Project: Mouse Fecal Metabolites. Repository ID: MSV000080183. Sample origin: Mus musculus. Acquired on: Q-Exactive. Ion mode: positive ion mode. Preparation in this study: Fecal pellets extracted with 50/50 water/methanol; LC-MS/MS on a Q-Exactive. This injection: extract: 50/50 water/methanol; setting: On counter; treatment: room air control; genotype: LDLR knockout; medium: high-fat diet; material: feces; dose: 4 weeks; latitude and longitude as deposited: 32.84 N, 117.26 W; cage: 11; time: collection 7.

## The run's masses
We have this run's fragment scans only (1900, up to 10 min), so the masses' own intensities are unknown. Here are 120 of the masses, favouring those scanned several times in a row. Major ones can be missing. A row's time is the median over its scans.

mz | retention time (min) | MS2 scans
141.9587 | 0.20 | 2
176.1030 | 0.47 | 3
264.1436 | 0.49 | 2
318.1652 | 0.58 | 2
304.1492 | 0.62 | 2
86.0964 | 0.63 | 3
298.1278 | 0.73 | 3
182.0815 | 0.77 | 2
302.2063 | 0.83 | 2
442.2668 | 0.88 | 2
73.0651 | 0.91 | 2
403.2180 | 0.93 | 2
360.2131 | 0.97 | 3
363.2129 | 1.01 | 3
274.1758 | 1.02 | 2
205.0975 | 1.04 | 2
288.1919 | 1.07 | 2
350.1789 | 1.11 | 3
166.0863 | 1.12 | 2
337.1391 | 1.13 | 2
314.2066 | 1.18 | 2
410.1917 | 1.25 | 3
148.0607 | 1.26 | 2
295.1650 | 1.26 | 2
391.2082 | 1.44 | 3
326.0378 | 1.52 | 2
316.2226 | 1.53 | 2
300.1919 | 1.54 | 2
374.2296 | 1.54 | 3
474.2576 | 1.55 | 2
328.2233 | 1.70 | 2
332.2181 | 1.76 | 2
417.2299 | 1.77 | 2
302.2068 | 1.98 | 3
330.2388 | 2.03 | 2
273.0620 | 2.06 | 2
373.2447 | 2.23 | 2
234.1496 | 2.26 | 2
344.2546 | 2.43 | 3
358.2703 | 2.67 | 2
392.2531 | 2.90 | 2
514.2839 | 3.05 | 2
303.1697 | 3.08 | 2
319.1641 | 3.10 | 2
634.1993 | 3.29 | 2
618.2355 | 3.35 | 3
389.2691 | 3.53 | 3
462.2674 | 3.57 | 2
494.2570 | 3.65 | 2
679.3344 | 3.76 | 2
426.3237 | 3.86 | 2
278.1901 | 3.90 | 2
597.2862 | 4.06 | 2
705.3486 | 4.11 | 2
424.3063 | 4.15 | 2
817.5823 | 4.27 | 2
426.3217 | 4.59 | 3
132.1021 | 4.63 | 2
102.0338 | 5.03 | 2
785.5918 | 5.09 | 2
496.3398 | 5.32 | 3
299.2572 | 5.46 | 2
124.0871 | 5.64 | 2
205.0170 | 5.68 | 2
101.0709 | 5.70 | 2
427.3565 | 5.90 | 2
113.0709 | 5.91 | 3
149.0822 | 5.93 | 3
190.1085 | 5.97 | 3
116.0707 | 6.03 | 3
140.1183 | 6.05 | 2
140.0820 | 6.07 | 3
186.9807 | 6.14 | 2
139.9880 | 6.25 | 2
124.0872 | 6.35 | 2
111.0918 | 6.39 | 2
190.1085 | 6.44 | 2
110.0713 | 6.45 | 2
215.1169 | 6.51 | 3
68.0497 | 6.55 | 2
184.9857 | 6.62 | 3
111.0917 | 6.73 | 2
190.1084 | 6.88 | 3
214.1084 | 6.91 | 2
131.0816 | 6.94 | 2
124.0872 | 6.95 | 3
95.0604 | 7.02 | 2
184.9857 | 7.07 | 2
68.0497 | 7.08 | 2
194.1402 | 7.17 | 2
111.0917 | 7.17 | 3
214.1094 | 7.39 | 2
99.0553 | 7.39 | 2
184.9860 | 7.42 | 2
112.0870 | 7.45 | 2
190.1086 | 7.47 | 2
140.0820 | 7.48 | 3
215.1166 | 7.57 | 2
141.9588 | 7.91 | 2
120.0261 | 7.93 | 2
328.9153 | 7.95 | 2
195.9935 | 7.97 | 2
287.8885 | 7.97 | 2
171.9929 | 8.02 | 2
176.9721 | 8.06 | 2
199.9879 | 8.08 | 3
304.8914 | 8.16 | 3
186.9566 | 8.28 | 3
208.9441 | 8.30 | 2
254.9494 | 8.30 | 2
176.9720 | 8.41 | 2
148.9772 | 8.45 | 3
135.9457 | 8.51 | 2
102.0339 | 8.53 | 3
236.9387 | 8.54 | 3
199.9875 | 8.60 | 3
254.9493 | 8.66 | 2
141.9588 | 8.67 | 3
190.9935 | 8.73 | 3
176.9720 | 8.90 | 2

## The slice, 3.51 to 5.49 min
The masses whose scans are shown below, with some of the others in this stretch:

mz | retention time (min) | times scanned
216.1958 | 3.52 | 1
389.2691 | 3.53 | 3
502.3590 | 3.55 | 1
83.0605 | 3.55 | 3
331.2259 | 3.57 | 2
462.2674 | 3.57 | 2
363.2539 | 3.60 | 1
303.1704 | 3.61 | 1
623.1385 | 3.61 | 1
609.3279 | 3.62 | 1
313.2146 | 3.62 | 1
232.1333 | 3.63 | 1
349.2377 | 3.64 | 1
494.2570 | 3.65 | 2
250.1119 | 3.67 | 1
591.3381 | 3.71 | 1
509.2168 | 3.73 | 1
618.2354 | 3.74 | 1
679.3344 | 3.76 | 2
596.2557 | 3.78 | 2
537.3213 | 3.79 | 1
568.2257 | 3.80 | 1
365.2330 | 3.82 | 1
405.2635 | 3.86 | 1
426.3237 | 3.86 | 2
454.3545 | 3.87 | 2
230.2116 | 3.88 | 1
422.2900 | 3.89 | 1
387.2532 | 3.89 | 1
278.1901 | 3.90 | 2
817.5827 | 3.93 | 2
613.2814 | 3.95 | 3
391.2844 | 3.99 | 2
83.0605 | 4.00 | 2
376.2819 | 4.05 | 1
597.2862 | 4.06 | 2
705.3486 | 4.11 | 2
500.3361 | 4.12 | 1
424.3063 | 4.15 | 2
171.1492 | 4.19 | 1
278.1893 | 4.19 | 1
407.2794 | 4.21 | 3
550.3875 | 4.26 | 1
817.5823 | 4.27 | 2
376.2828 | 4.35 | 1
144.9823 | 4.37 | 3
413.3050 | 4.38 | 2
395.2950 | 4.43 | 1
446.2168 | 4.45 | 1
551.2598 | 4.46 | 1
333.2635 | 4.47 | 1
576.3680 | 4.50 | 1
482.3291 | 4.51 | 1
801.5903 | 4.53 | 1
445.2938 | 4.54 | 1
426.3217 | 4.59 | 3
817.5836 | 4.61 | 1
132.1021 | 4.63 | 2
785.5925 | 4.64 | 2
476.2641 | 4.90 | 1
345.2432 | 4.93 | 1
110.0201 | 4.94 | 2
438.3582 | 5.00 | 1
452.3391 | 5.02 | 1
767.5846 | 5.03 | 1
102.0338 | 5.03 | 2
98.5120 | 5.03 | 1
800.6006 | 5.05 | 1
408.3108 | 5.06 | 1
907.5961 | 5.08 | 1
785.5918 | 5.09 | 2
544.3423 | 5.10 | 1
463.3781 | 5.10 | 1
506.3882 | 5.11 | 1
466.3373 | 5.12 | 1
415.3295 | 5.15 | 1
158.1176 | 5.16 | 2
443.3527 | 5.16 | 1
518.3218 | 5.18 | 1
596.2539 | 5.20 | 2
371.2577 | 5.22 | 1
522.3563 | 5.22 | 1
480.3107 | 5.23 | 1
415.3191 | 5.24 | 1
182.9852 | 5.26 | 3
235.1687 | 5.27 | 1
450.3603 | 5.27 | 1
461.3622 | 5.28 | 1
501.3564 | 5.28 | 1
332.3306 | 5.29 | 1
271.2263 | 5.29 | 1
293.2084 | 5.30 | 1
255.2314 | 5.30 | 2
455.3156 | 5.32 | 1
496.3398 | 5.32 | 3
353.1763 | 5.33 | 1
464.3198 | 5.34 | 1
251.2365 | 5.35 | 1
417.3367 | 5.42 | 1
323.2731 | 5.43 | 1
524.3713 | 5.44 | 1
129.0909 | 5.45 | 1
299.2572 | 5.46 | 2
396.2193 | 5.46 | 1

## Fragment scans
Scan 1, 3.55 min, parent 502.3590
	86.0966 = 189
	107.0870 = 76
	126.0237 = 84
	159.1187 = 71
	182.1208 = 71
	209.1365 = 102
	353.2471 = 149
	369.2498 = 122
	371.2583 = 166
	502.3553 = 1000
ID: Low-mass fragments fit 86.0966 C5H12N+.

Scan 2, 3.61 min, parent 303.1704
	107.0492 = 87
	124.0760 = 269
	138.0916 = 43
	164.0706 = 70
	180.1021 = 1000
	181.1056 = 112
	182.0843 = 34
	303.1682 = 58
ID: Likely formula C17H22N2O3 ([M+H]+, ion C17H23N2O3+). Estimated probability 0.71.
Peak assignments:
- 107.0492 = C7H7O+
- 124.0760 = C7H10NO+
- 138.0916 = C8H12NO+
- 164.0706 = C9H10NO2+
- 180.1021 = C10H14NO2+
- 303.1682 = precursor

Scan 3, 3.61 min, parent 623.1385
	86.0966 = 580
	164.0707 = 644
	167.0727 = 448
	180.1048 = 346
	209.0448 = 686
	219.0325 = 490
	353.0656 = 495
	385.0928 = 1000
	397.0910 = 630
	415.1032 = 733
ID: Low-mass fragments fit 86.0966 C5H12N+.

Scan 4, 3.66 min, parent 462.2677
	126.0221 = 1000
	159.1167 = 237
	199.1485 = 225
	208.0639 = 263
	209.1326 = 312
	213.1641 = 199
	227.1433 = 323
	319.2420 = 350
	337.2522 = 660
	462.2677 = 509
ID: Tentative composition C26H40NO4S+. Estimated probability 0.64.
Peak assignments:
- 126.0221 = C2H8NO3S+
- 159.1167 = C12H15+
- 199.1485 = C15H19+
- 208.0639 = C7H14NO4S+
- 209.1326 = C16H17+
- 213.1641 = C16H21+
- 227.1433 = C16H19O+
- 319.2420 = C24H31+
- 337.2522 = C24H33O+
- 462.2677 = precursor

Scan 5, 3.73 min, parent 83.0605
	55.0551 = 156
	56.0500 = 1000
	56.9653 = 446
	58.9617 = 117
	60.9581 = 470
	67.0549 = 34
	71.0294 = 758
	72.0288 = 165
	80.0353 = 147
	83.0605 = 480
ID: Ion formula C4H7N2+; adduct and structure open. A better scan would help confirm this. Some main peaks are unassigned, so the spectrum may be mixed.

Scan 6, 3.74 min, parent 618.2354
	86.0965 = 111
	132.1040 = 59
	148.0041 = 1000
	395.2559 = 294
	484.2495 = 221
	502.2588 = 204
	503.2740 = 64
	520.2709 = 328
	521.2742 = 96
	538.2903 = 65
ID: Tentatively 3-Sulfocholyltaurine, CC(CCC(=O)NCCS(=O)(=O)O)C1CCC2C3C(O)CC4CC(OS(=O)(=O)O)CCC4(C)C3CC(O)C12C or a related isomer (C26H45NO10S2, [M+Na]+). Estimated probability 0.51. Likely class: Steroids and steroid derivatives.
Peak assignments:
- 86.0965 = C5H12N+
- 520.2709 = C26H43NNaO6S+ loss of H2O4S
Structure candidates for C26H45NO10S2 [M+Na]+, most likely first:
- 3-Sulfocholyltaurine, CC(CCC(=O)NCCS(=O)(=O)O)C1CCC2C3C(O)CC4CC(OS(=O)(=O)O)CCC4(C)C3CC(O)C12C, p=0.14
- CC(CCC(=O)NCCS(=O)(=O)O)C1CCC2C3C(OS(=O)(=O)O)CC4CC(O)CCC4(C)C3CC(O)C12C, p=0.09
- CC(CCC(=O)NCCS(=O)(=O)O)C1CCC2C3C(OS(=O)(=O)O)C(O)C4CC(O)CCC4(C)C3CCC12C, p=0.07
- not listed, p=0.70

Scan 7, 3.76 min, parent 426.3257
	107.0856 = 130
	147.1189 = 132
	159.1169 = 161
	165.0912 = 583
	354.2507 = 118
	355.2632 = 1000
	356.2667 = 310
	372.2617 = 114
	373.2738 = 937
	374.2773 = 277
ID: Low-mass fragments fit 159.1169 C12H15+, 107.0856 C8H11+.

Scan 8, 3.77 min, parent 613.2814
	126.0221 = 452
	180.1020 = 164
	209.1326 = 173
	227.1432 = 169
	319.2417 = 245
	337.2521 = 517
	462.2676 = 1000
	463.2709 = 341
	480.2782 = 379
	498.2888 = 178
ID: Tentatively 3-Sulfocholyltaurine, CC(CCC(=O)NCCS(=O)(=O)O)C1CCC2C3C(O)CC4CC(OS(=O)(=O)O)CCC4(C)C3CC(O)C12C or a related isomer (C26H45NO10S2, [M+NH4]+). Estimated probability 0.52. Likely class: Steroids and steroid derivatives.
Peak assignments:
- 126.0221 = C2H8NO3S+
- 180.1020 = C10H14NO2+
- 227.1432 = C16H19O+
- 462.2676 = C22H40NO9+
- 480.2782 = C22H42NO10+
Structure candidates for C26H45NO10S2 [M+NH4]+, most likely first:
- 3-Sulfocholyltaurine, CC(CCC(=O)NCCS(=O)(=O)O)C1CCC2C3C(O)CC4CC(OS(=O)(=O)O)CCC4(C)C3CC(O)C12C, p=0.28
- CC(CCC(=O)NCCS(=O)(=O)O)C1CCC2C3C(OS(=O)(=O)O)CC4CC(O)CCC4(C)C3CC(O)C12C, p=0.14
- CC(CCC(=O)NCCS(=O)(=O)O)C1CCC2C3C(O)CC4CC(O)CCC4(C)C3CC(OS(=O)(=O)O)C12C (in silico), p=0.03
- not listed, p=0.55

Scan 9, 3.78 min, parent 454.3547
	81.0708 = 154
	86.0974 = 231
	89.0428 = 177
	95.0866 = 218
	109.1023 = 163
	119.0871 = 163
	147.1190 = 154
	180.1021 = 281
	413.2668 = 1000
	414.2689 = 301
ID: Tentative composition C26H48NO5+. A better scan would help confirm this. Some main peaks are unassigned, so the spectrum may be mixed.

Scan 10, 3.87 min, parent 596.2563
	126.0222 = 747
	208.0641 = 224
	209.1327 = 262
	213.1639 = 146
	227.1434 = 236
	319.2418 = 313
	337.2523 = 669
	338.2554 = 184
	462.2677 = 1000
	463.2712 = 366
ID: Tentatively 3-Sulfocholyltaurine, CC(CCC(=O)NCCS(=O)(=O)O)C1CCC2C3C(O)CC4CC(OS(=O)(=O)O)CCC4(C)C3CC(O)C12C or a related isomer (C26H45NO10S2, [M+H]+). Estimated probability 0.52. Likely class: Steroids and steroid derivatives.
Peak assignments:
- 126.0222 = C2H8NO3S+
- 208.0641 = C7H14NO4S+
- 209.1327 = C16H17+
- 213.1639 = C16H21+
- 227.1434 = C16H19O+
- 319.2418 = C24H31+
- 337.2523 = C24H33O+
- 462.2677 = C22H40NO9+
Structure candidates for C26H45NO10S2 [M+H]+, most likely first:
- 3-Sulfocholyltaurine, CC(CCC(=O)NCCS(=O)(=O)O)C1CCC2C3C(O)CC4CC(OS(=O)(=O)O)CCC4(C)C3CC(O)C12C, p=0.40
- CC(CCC(=O)NCCS(=O)(=O)O)C1CCC2C3C(OS(=O)(=O)O)CC4CC(O)CCC4(C)C3CC(O)C12C, p=0.13
- CC(CCC(=O)NCCS(=O)(=O)O)C1CCC2C3C(OS(=O)(=O)O)C(O)C4CC(O)CCC4(C)C3CCC12C, p=0.06
- not listed, p=0.41

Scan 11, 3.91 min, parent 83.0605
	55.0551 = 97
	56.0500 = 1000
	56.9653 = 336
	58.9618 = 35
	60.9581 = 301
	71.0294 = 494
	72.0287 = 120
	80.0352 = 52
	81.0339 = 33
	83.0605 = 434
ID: Ion formula C4H7N2+; adduct and structure open. A better scan would help confirm this.

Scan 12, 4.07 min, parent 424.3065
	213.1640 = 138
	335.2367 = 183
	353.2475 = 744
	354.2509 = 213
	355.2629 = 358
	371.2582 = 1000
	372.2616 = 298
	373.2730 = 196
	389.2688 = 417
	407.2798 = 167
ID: Likely formula C24H38O5 ([M+NH4]+, ion C24H42NO5+). Estimated probability 1.00. Likely class: Steroids and steroid derivatives.
Peak assignments:
- 213.1640 = C16H21+
- 335.2367 = C24H31O+
- 353.2475 = C24H33O2+
- 371.2582 = C24H35O3+ loss of 2 H2O + NH3
- 389.2688 = C24H37O4+ loss of H2O + NH3
- 407.2798 = C24H39O5+ loss of NH3

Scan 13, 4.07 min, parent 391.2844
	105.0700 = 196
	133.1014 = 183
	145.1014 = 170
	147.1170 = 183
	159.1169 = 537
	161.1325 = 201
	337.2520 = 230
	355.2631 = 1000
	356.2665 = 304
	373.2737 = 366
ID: Likely cholic acid, CC(CCC(=O)O)C1CCC2C3C(O)CC4CC(O)CCC4(C)C3CC(O)C12C or a close isomer (C24H40O5, [M+H-H2O]+). Estimated probability 0.74. Likely class: Steroids and steroid derivatives.
Peak assignments:
- 105.0700 = C8H9+
- 133.1014 = C10H13+
- 145.1014 = C11H13+
- 147.1170 = C11H15+
- 159.1169 = C12H15+
- 161.1325 = C12H17+
- 337.2520 = C24H33O+ loss of 3 H2O
- 355.2631 = C24H35O2+ loss of 2 H2O
- 373.2737 = C24H37O3+ loss of H2O
Structure candidates, most likely first:
- cholic acid, CC(CCC(=O)O)C1CCC2C3C(O)CC4CC(O)CCC4(C)C3CC(O)C12C as [M+H-H2O]+, p=0.35
- CC(CCC(=O)O)C1CCC2C3CCC4CC(O)CCC4(C)C34OC4CC12C as [M+H]+, p=0.04
- 3beta-Hydroxy-11-oxo-5beta-cholan-24-oic Acid, CC(CCC(=O)O)C1CCC2C3CCC4CC(O)CCC4(C)C3C(=O)CC12C as [M+H]+, p=0.04
- CC(CCC(=O)O)C1CCC2C3C(O)CC4CC(O)CCC4(C)C3C(O)CC12C as [M+H-H2O]+, p=0.04
- 3alpha,12alpha,15alpha-Trihydroxy-5beta-cholan-24-oic Acid, CC(CCC(=O)O)C1CC(O)C2C3CCC4CC(O)CCC4(C)C3CC(O)C12C as [M+H-H2O]+, p=0.04
- not listed, p=0.49

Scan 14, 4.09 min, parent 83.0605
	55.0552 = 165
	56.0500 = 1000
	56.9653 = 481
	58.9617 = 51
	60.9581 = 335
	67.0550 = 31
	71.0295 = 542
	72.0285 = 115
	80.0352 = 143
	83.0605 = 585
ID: Ion formula C4H7N2+; adduct and structure open. A better scan would help confirm this.

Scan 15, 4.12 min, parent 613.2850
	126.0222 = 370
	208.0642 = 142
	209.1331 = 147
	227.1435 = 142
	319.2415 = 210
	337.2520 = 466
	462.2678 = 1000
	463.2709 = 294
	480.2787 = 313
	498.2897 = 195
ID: Tentatively 3-Sulfocholyltaurine, CC(CCC(=O)NCCS(=O)(=O)O)C1CCC2C3C(O)CC4CC(OS(=O)(=O)O)CCC4(C)C3CC(O)C12C or a related isomer (C26H45NO10S2, [M+NH4]+). Estimated probability 0.52. Likely class: Steroids and steroid derivatives.
Peak assignments:
- 126.0222 = C2H8NO3S+
- 208.0642 = C7H14NO4S+
- 227.1435 = C16H19O+
- 462.2678 = C22H40NO9+
- 498.2897 = C23H48NO6S2+
Structure candidates for C26H45NO10S2 [M+NH4]+, most likely first:
- 3-Sulfocholyltaurine, CC(CCC(=O)NCCS(=O)(=O)O)C1CCC2C3C(O)CC4CC(OS(=O)(=O)O)CCC4(C)C3CC(O)C12C, p=0.28
- CC(CCC(=O)NCCS(=O)(=O)O)C1CCC2C3C(OS(=O)(=O)O)CC4CC(O)CCC4(C)C3CC(O)C12C, p=0.14
- CC(CCC(=O)NCCS(=O)(=O)O)C1CCC2C3C(O)CC4CC(O)CCC4(C)C3CC(OS(=O)(=O)O)C12C (in silico), p=0.03
- not listed, p=0.55

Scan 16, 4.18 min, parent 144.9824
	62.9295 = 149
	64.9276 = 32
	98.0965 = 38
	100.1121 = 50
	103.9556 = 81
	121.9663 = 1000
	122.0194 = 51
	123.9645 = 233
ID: Reads as inorganic or metal-containing ion. Estimated probability 0.80.

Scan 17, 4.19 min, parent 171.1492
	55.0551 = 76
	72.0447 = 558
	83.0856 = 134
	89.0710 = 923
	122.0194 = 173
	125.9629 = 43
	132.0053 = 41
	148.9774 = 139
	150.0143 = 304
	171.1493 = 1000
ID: [M+H]+ of C9H18N2O; best candidate, uncertain: 3-Cyclohexyl-1,1-dimethylurea, CN(C)C(=O)NC1CCCCC1. Estimated probability 0.62.
Peak assignments:
- 55.0551 = C4H7+
- 72.0447 = C3H6NO+ loss of C6H13N
- 83.0856 = C6H11+ loss of C3H8N2O
- 89.0710 = C3H9N2O+ loss of C6H10
- 171.1493 = precursor
Structure candidates for C9H18N2O [M+H]+, most likely first:
- 3-Cyclohexyl-1,1-dimethylurea, CN(C)C(=O)NC1CCCCC1, p=0.62
- not listed, p=0.38

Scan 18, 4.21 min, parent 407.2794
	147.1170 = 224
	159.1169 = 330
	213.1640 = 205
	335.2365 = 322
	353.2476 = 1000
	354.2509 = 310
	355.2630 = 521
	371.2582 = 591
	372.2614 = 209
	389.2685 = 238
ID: Comes out with scan 12, and together they fit one molecule, C24H38O5, as [M+NH4]+ there and [M+H]+ here. So this ion is probably C24H39O5+.
Peak assignments:
- 147.1170 = C11H15+
- 159.1169 = C12H15+
- 213.1640 = C16H21+
- 335.2365 = C24H31O+
- 353.2476 = C24H33O2+ loss of 3 H2O
- 371.2582 = C24H35O3+ loss of 2 H2O
- 389.2685 = C24H37O4+ loss of H2O
Structure candidates for C24H38O5 [M+H]+, most likely first:
- 3-Dehydrocholic acid, CC(CCC(=O)O)C1CCC2C3C(O)CC4CC(=O)CCC4(C)C3CC(O)C12C, p=0.18
- 6alpha,7alpha-Dihydroxy-3-oxo-5beta-cholan-24-oic Acid, CC(CCC(=O)O)C1CCC2C3C(O)C(O)C4CC(=O)CCC4(C)C3CCC12C, p=0.08
- CC(CCC(=O)O)C1CCC2C3C(O)CC4CC(O)CCC4(C)C3C(=O)CC12C, p=0.04
- CC(CCC(=O)O)C1CC(=O)C2C3CCC4CC(O)CCC4(C)C3CC(O)C12C, p=0.03
- not listed, p=0.67

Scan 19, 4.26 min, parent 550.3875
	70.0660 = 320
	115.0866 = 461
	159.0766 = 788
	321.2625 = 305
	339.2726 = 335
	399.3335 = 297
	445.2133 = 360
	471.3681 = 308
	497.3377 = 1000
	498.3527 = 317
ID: Tentative composition C30H52N3O6+. Estimated probability 0.80. Likely class: Steroids and steroid derivatives.
Peak assignments:
- 70.0660 = C4H8N+
- 115.0866 = C5H11N2O+
- 159.0766 = C6H11N2O3+
- 497.3377 = C30H45N2O4+ loss of 2 H2O + NH3
- 498.3527 = C26H48N3O6+ loss of C4H4

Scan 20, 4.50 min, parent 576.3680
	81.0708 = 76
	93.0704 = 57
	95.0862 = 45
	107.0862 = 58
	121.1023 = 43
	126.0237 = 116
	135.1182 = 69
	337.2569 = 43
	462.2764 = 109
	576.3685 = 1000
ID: Low-mass fragments fit 121.1023 C9H13+, 107.0862 C8H11+, 95.0862 C7H11+, 93.0704 C7H9+, 81.0708 C6H9+.

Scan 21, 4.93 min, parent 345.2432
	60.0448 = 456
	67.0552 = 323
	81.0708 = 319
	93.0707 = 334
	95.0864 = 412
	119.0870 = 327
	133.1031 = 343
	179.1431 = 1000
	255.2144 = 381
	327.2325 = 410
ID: Ion formula C22H33O3+; adduct and structure open. A better scan would help confirm this. Estimated probability 0.97.
Peak assignments:
- 67.0552 = C5H7+
- 81.0708 = C6H9+
- 93.0707 = C7H9+
- 95.0864 = C7H11+
- 179.1431 = C12H19O+
- 327.2325 = C22H31O2+ loss of H2O

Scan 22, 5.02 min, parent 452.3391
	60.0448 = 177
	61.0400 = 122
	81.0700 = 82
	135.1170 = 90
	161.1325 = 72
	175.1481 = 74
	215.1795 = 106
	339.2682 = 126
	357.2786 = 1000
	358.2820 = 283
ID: Likely formula C26H42O5 ([M+NH4]+, ion C26H46NO5+). Estimated probability 0.94. Likely class: Steroids and steroid derivatives.
Peak assignments:
- 81.0700 = C6H9+
- 135.1170 = C10H15+
- 161.1325 = C12H17+
- 175.1481 = C13H19+
- 215.1795 = C16H23+
- 339.2682 = C24H35O+
- 357.2786 = C24H37O2+
Structure candidates for C26H42O5 [M+NH4]+, most likely first:
- CC(=O)OC1CC2CC(O)CCC2(C)C2CCC3(C)C(C(C)CCC(=O)O)CCC3C12, p=0.11
- CC(=O)OC1CCC2(C)C(CCC3C2CC(O)C2(C)C(C(C)CCC(=O)O)CCC32)C1, p=0.10
- CC(=O)OC1CCC2(C)C(C1)CC(O)C1C2CCC2(C)C(C(C)CCC(=O)O)CCC12, p=0.09
- CC(=O)OC1CC2C(CCC3CC(O)CCC32C)C2CCC(C(C)CCC(=O)O)C12C, p=0.05
- not listed, p=0.65

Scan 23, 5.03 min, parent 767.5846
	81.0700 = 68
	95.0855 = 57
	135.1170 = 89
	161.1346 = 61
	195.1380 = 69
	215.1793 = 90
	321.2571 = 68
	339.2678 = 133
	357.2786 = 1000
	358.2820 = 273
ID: Tentatively CC(CCC(=O)OC1CCC2(C)C(CCC3C2CC(O)C2(C)C(C(C)CCC(=O)O)CCC32)C1)C1CCC2C3CCC4CC(O)CCC4(C)C3CC(O)C12C or a related isomer (C48H78O7, [M+H]+). Estimated probability 0.51. Likely class: Steroids and steroid derivatives.
Peak assignments:
- 81.0700 = C6H9+
- 95.0855 = C7H11+
- 135.1170 = C10H15+
- 195.1380 = C12H19O2+
- 215.1793 = C16H23+
- 321.2571 = C24H33+
- 339.2678 = C24H35O+
- 357.2786 = C24H37O2+

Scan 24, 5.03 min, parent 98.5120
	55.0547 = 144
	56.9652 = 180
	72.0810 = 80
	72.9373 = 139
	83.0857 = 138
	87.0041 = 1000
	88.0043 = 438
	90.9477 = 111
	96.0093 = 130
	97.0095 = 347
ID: No annotation.

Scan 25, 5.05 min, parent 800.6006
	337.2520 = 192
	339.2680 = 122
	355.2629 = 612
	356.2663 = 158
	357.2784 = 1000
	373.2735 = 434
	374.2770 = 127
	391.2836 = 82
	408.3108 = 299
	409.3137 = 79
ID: Tentative composition C48H82NO8+. This ion alone may not settle the call. Estimated probability 0.72.
Peak assignments:
- 337.2520 = C24H33O+
- 339.2680 = C24H35O+
- 355.2629 = C24H35O2+
- 357.2784 = C24H37O2+
- 373.2735 = C24H37O3+
- 391.2836 = C24H39O4+
- 408.3108 = C24H42NO4+

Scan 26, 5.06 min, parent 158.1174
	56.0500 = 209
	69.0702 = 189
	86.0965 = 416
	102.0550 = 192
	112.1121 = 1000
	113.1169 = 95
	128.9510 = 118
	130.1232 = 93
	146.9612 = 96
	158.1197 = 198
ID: Likely formula C8H15NO2 ([M+H]+, ion C8H16NO2+). Estimated probability 0.88.
Peak assignments:
- 56.0500 = C3H6N+
- 69.0702 = C5H9+ loss of C3H7NO2
- 86.0965 = C5H12N+ loss of C3H4O2
- 102.0550 = C4H8NO2+ loss of C4H8
- 112.1121 = C7H14N+ loss of CH2O2
- 130.1232 = C7H16NO+ loss of CO
Structure candidates for C8H15NO2 [M+H]+, most likely first:
- 2-methyl-4-(2-methylpropyl)-1,3-oxazolidin-5-one, CC(C)CC1NC(C)OC1=O, p=0.09
- 2-(ethenylamino)-4-methylpentanoic acid, C=CNC(CC(C)C)C(=O)O, p=0.05
- not listed, p=0.86

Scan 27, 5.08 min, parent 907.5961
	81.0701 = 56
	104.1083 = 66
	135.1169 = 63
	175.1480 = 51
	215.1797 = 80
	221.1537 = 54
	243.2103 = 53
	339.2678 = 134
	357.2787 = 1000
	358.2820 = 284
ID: Low-mass fragments fit 135.1169 C10H15+, 81.0701 C6H9+.

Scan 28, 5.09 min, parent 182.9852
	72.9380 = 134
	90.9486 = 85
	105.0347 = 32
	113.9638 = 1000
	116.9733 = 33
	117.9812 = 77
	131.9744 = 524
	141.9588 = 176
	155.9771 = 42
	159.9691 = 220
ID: Reads as inorganic or metal-containing ion. Estimated probability 0.80.

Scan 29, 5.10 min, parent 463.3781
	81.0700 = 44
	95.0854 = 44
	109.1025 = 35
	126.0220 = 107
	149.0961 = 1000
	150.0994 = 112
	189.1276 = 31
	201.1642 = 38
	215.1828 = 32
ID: Tentative composition C29H51O4+. Estimated probability 0.78.
Peak assignments:
- 81.0700 = C6H9+
- 95.0854 = C7H11+
- 149.0961 = C10H13O+

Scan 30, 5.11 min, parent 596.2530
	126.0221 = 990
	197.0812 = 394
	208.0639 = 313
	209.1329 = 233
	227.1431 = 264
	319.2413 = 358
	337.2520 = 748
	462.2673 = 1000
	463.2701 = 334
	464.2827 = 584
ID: Tentatively 3-Sulfocholyltaurine, CC(CCC(=O)NCCS(=O)(=O)O)C1CCC2C3C(O)CC4CC(OS(=O)(=O)O)CCC4(C)C3CC(O)C12C or a related isomer (C26H45NO10S2, [M+H]+). Estimated probability 0.52. Likely class: Steroids and steroid derivatives.
Peak assignments:
- 126.0221 = C2H8NO3S+
- 197.0812 = C10H13O4+
- 208.0639 = C7H14NO4S+
- 209.1329 = C16H17+
- 227.1431 = C16H19O+
- 319.2413 = C24H31+
- 337.2520 = C24H33O+
- 462.2673 = C22H40NO9+
- 464.2827 = C22H42NO9+
Structure candidates for C26H45NO10S2 [M+H]+, most likely first:
- 3-Sulfocholyltaurine, CC(CCC(=O)NCCS(=O)(=O)O)C1CCC2C3C(O)CC4CC(OS(=O)(=O)O)CCC4(C)C3CC(O)C12C, p=0.17
- CC(CCC(=O)NCCS(=O)(=O)O)C1CCC2C3C(OS(=O)(=O)O)CC4CC(O)CCC4(C)C3CC(O)C12C, p=0.09
- CC(CCC(=O)NCCS(=O)(=O)O)C1CCC2C3C(OS(=O)(=O)O)C(O)C4CC(O)CCC4(C)C3CCC12C, p=0.05
- not listed, p=0.69

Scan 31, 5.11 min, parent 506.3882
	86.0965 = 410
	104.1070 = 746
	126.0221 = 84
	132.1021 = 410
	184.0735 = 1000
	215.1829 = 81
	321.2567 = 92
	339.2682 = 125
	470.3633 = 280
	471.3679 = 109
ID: Low-mass fragments fit 104.1070 C5H14NO+, 86.0965 C5H12N+.

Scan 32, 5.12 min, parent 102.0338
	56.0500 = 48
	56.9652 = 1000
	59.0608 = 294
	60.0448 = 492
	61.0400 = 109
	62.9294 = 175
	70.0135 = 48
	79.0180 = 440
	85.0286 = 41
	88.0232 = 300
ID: Unassigned.

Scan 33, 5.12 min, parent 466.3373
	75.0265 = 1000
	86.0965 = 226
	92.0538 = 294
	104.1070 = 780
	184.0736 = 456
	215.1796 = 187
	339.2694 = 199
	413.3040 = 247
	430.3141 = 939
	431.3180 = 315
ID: Low-mass fragments fit 104.1070 C5H14NO+, 86.0965 C5H12N+. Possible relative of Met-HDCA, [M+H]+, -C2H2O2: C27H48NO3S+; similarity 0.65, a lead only.

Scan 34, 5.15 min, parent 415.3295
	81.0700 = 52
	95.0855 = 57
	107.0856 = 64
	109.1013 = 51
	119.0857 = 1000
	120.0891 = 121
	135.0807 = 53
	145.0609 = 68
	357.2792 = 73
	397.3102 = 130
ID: Low-mass fragments fit 119.0857 C9H11+, 109.1013 C8H13+, 107.0856 C8H11+, 95.0855 C7H11+, 81.0700 C6H9+.

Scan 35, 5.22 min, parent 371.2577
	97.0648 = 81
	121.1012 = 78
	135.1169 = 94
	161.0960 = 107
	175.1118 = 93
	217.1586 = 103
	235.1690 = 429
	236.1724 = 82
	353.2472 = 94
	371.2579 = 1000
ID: Likely 3-oxochola-4,6-dien-24-oate, CC(CCC(=O)O)C1CCC2C3C=CC4=CC(=O)CCC4(C)C3CCC12C (C24H34O3, [M+H]+). Estimated probability 0.86. Likely class: Steroids and steroid derivatives.
Peak assignments:
- 97.0648 = C6H9O+
- 121.1012 = C9H13+
- 135.1169 = C10H15+
- 161.0960 = C11H13O+
- 175.1118 = C12H15O+
- 217.1586 = C15H21O+
- 235.1690 = C15H23O2+
- 353.2472 = C24H33O2+ loss of H2O
- 371.2579 = precursor
Structure candidates for C24H34O3 [M+H]+, most likely first:
- 3-oxochola-4,6-dien-24-oate, CC(CCC(=O)O)C1CCC2C3C=CC4=CC(=O)CCC4(C)C3CCC12C, p=0.86
- C=CCC1CC2=CC(=O)CCC2(C)C2CCC3(C)C(CC(=O)O)CCC3C12, p=0.03
- not listed, p=0.11

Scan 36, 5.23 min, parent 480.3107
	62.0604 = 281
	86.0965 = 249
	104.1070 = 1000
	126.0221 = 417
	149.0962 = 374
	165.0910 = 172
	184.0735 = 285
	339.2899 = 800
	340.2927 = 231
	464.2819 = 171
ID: Tentative composition C23H47NO7P+. Estimated probability 0.80. Likely class: Glycerophospholipids.
Peak assignments:
- 62.0604 = C2H8NO+
- 86.0965 = C5H12N+
- 104.1070 = C5H14NO+
- 149.0962 = C10H13O+
- 165.0910 = C10H13O2+
- 184.0735 = C5H15NO4P+
- 339.2899 = C21H39O3+

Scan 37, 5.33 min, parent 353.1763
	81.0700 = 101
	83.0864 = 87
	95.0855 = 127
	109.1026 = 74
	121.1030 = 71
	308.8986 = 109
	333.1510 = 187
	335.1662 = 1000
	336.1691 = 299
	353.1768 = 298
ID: Losses from the precursor: H2O to 335.1662. Low-mass fragments fit 95.0855 C7H11+, 83.0864 C6H11+, 81.0700 C6H9+.

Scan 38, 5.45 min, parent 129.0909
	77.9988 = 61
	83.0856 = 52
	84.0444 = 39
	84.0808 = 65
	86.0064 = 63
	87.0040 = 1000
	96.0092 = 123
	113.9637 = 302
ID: Tentative composition C7H13O2+. Some main peaks are unassigned, so the spectrum may be mixed.

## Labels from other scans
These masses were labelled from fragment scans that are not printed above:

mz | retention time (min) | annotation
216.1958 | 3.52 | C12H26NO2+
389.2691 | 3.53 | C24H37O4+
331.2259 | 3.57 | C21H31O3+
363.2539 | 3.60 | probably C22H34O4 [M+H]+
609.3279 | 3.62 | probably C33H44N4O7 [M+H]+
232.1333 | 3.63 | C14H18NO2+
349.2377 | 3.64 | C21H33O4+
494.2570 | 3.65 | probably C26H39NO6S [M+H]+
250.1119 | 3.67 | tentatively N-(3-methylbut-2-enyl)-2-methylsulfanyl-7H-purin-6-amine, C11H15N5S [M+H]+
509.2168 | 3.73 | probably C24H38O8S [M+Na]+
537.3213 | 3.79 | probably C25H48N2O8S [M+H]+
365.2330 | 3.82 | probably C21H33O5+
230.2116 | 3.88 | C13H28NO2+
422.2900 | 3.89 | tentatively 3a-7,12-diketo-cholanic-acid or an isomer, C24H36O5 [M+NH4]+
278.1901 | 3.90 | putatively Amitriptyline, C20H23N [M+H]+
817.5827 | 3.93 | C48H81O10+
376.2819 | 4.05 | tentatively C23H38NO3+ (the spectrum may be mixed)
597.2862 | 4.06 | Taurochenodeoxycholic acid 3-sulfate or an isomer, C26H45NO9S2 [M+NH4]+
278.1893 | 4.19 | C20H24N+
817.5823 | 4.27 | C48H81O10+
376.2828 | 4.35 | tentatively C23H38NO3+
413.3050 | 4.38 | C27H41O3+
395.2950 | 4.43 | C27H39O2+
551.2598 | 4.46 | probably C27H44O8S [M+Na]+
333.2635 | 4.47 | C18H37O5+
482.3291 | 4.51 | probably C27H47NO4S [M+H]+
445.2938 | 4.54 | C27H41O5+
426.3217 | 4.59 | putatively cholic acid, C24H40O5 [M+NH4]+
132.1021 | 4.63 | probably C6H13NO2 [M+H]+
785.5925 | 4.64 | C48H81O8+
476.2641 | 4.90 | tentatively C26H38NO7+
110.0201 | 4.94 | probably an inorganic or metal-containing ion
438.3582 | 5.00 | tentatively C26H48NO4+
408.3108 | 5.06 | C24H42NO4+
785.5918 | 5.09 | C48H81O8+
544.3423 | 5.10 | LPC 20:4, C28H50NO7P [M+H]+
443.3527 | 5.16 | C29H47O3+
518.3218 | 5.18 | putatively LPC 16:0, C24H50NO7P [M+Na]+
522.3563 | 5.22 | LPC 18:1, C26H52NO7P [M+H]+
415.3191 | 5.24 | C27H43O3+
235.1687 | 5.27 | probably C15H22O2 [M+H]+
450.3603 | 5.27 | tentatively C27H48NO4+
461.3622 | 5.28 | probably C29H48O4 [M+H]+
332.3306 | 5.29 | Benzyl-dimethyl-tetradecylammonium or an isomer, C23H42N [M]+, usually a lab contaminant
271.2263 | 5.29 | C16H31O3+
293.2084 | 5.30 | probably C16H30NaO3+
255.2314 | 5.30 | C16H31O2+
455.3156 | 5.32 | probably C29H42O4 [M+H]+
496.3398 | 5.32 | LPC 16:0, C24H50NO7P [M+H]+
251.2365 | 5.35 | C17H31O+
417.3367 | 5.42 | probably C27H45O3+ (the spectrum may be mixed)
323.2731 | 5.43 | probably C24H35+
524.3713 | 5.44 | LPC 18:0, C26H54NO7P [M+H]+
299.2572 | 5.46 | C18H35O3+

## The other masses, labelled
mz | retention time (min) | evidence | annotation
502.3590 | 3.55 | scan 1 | unlabelled
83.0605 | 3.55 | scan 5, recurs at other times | probably C4H7N2+ (the spectrum may be mixed) (perhaps background, or a peak's tail)
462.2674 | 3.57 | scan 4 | tentatively C26H40NO4S+
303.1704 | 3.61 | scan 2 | probably C17H22N2O3 [M+H]+
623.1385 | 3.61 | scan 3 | unlabelled
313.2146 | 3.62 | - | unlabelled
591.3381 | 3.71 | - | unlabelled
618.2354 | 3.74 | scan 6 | tentatively 3-Sulfocholyltaurine or an isomer, C26H45NO10S2 [M+Na]+
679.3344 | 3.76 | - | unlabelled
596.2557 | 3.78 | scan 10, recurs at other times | tentatively 3-Sulfocholyltaurine or an isomer, C26H45NO10S2 [M+H]+ (perhaps background, or a peak's tail)
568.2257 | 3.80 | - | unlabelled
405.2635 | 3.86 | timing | probably [M+H]+ of the molecule that gives 422.2900 (tentatively 3a-7,12-diketo-cholanic-acid or an isomer)
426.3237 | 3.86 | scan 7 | unlabelled
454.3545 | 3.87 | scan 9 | tentatively C26H48NO5+ (the spectrum may be mixed)
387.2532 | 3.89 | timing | probably [M+H-H2O]+ of the molecule that gives 422.2900 (tentatively 3a-7,12-diketo-cholanic-acid or an isomer)
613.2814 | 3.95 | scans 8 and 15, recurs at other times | tentatively 3-Sulfocholyltaurine or an isomer, C26H45NO10S2 [M+NH4]+ (perhaps background, or a peak's tail)
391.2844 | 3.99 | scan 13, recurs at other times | likely cholic acid or an isomer, C24H40O5 [M+H-H2O]+ (perhaps background, or a peak's tail)
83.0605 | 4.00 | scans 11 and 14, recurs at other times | probably C4H7N2+ (perhaps background, or a peak's tail)
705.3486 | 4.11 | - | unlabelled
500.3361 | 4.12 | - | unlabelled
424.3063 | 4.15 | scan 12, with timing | probably [M+NH4]+ of the molecule that gives 407.2794 (C24H38O5)
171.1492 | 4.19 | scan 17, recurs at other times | tentatively 3-Cyclohexyl-1,1-dimethylurea, C9H18N2O [M+H]+ (perhaps background, or a peak's tail)
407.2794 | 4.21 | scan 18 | probably C24H38O5 [M+H]+
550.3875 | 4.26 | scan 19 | tentatively C30H52N3O6+
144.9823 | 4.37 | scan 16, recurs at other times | probably an inorganic or metal-containing ion (perhaps background, or a peak's tail)
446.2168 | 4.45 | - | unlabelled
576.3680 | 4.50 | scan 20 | unlabelled
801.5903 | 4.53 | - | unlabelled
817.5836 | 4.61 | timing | probably [2M+H]+ of the molecule that gives 426.3217 (putatively cholic acid)
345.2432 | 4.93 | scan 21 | probably C22H33O3+
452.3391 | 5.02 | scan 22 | probably C26H42O5 [M+NH4]+
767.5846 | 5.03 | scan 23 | tentatively CC(CCC(=O)OC1CCC2(C)C(CCC3C2CC(O)C2(C)C(C(C)CCC(=O)O)CCC32)C1)C1CCC2C3CCC4CC(O)CCC4(C)C3CC(O)C12C or an isomer, C48H78O7 [M+H]+
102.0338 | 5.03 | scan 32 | unlabelled
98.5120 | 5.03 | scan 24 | unlabelled
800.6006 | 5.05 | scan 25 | tentatively C48H82NO8+
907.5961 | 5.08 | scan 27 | unlabelled
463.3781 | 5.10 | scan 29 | tentatively C29H51O4+
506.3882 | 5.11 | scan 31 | unlabelled
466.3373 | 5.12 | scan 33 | unlabelled
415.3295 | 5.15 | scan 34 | unlabelled
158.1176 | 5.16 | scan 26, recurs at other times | probably C8H15NO2 [M+H]+ (perhaps background, or a peak's tail)
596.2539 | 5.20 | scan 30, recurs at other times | tentatively 3-Sulfocholyltaurine or an isomer, C26H45NO10S2 [M+H]+ (perhaps background, or a peak's tail)
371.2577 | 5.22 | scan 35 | likely 3-oxochola-4,6-dien-24-oate, C24H34O3 [M+H]+
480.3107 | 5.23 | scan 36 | tentatively C23H47NO7P+
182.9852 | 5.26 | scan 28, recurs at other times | probably an inorganic or metal-containing ion (perhaps background, or a peak's tail)
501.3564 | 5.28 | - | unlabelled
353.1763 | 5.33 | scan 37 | unlabelled
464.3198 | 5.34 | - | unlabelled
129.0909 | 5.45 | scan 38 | tentatively C7H13O2+ (the spectrum may be mixed)
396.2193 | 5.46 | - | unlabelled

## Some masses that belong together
- At 3.89 min, 3 masses probably come from one molecule, tentatively 3a-7,12-diketo-cholanic-acid or an isomer (C24H36O5): 422.2900 [M+NH4]+, 405.2635 [M+H]+ and 387.2532 [M+H-H2O]+.
- At 4.21 min, 2 masses probably come from one molecule, C24H38O5: 407.2794 [M+H]+ and 424.3063 [M+NH4]+.
- At 4.59 min, 2 masses probably come from one molecule, putatively cholic acid (C24H40O5): 426.3217 [M+NH4]+ and 817.5836 [2M+H]+.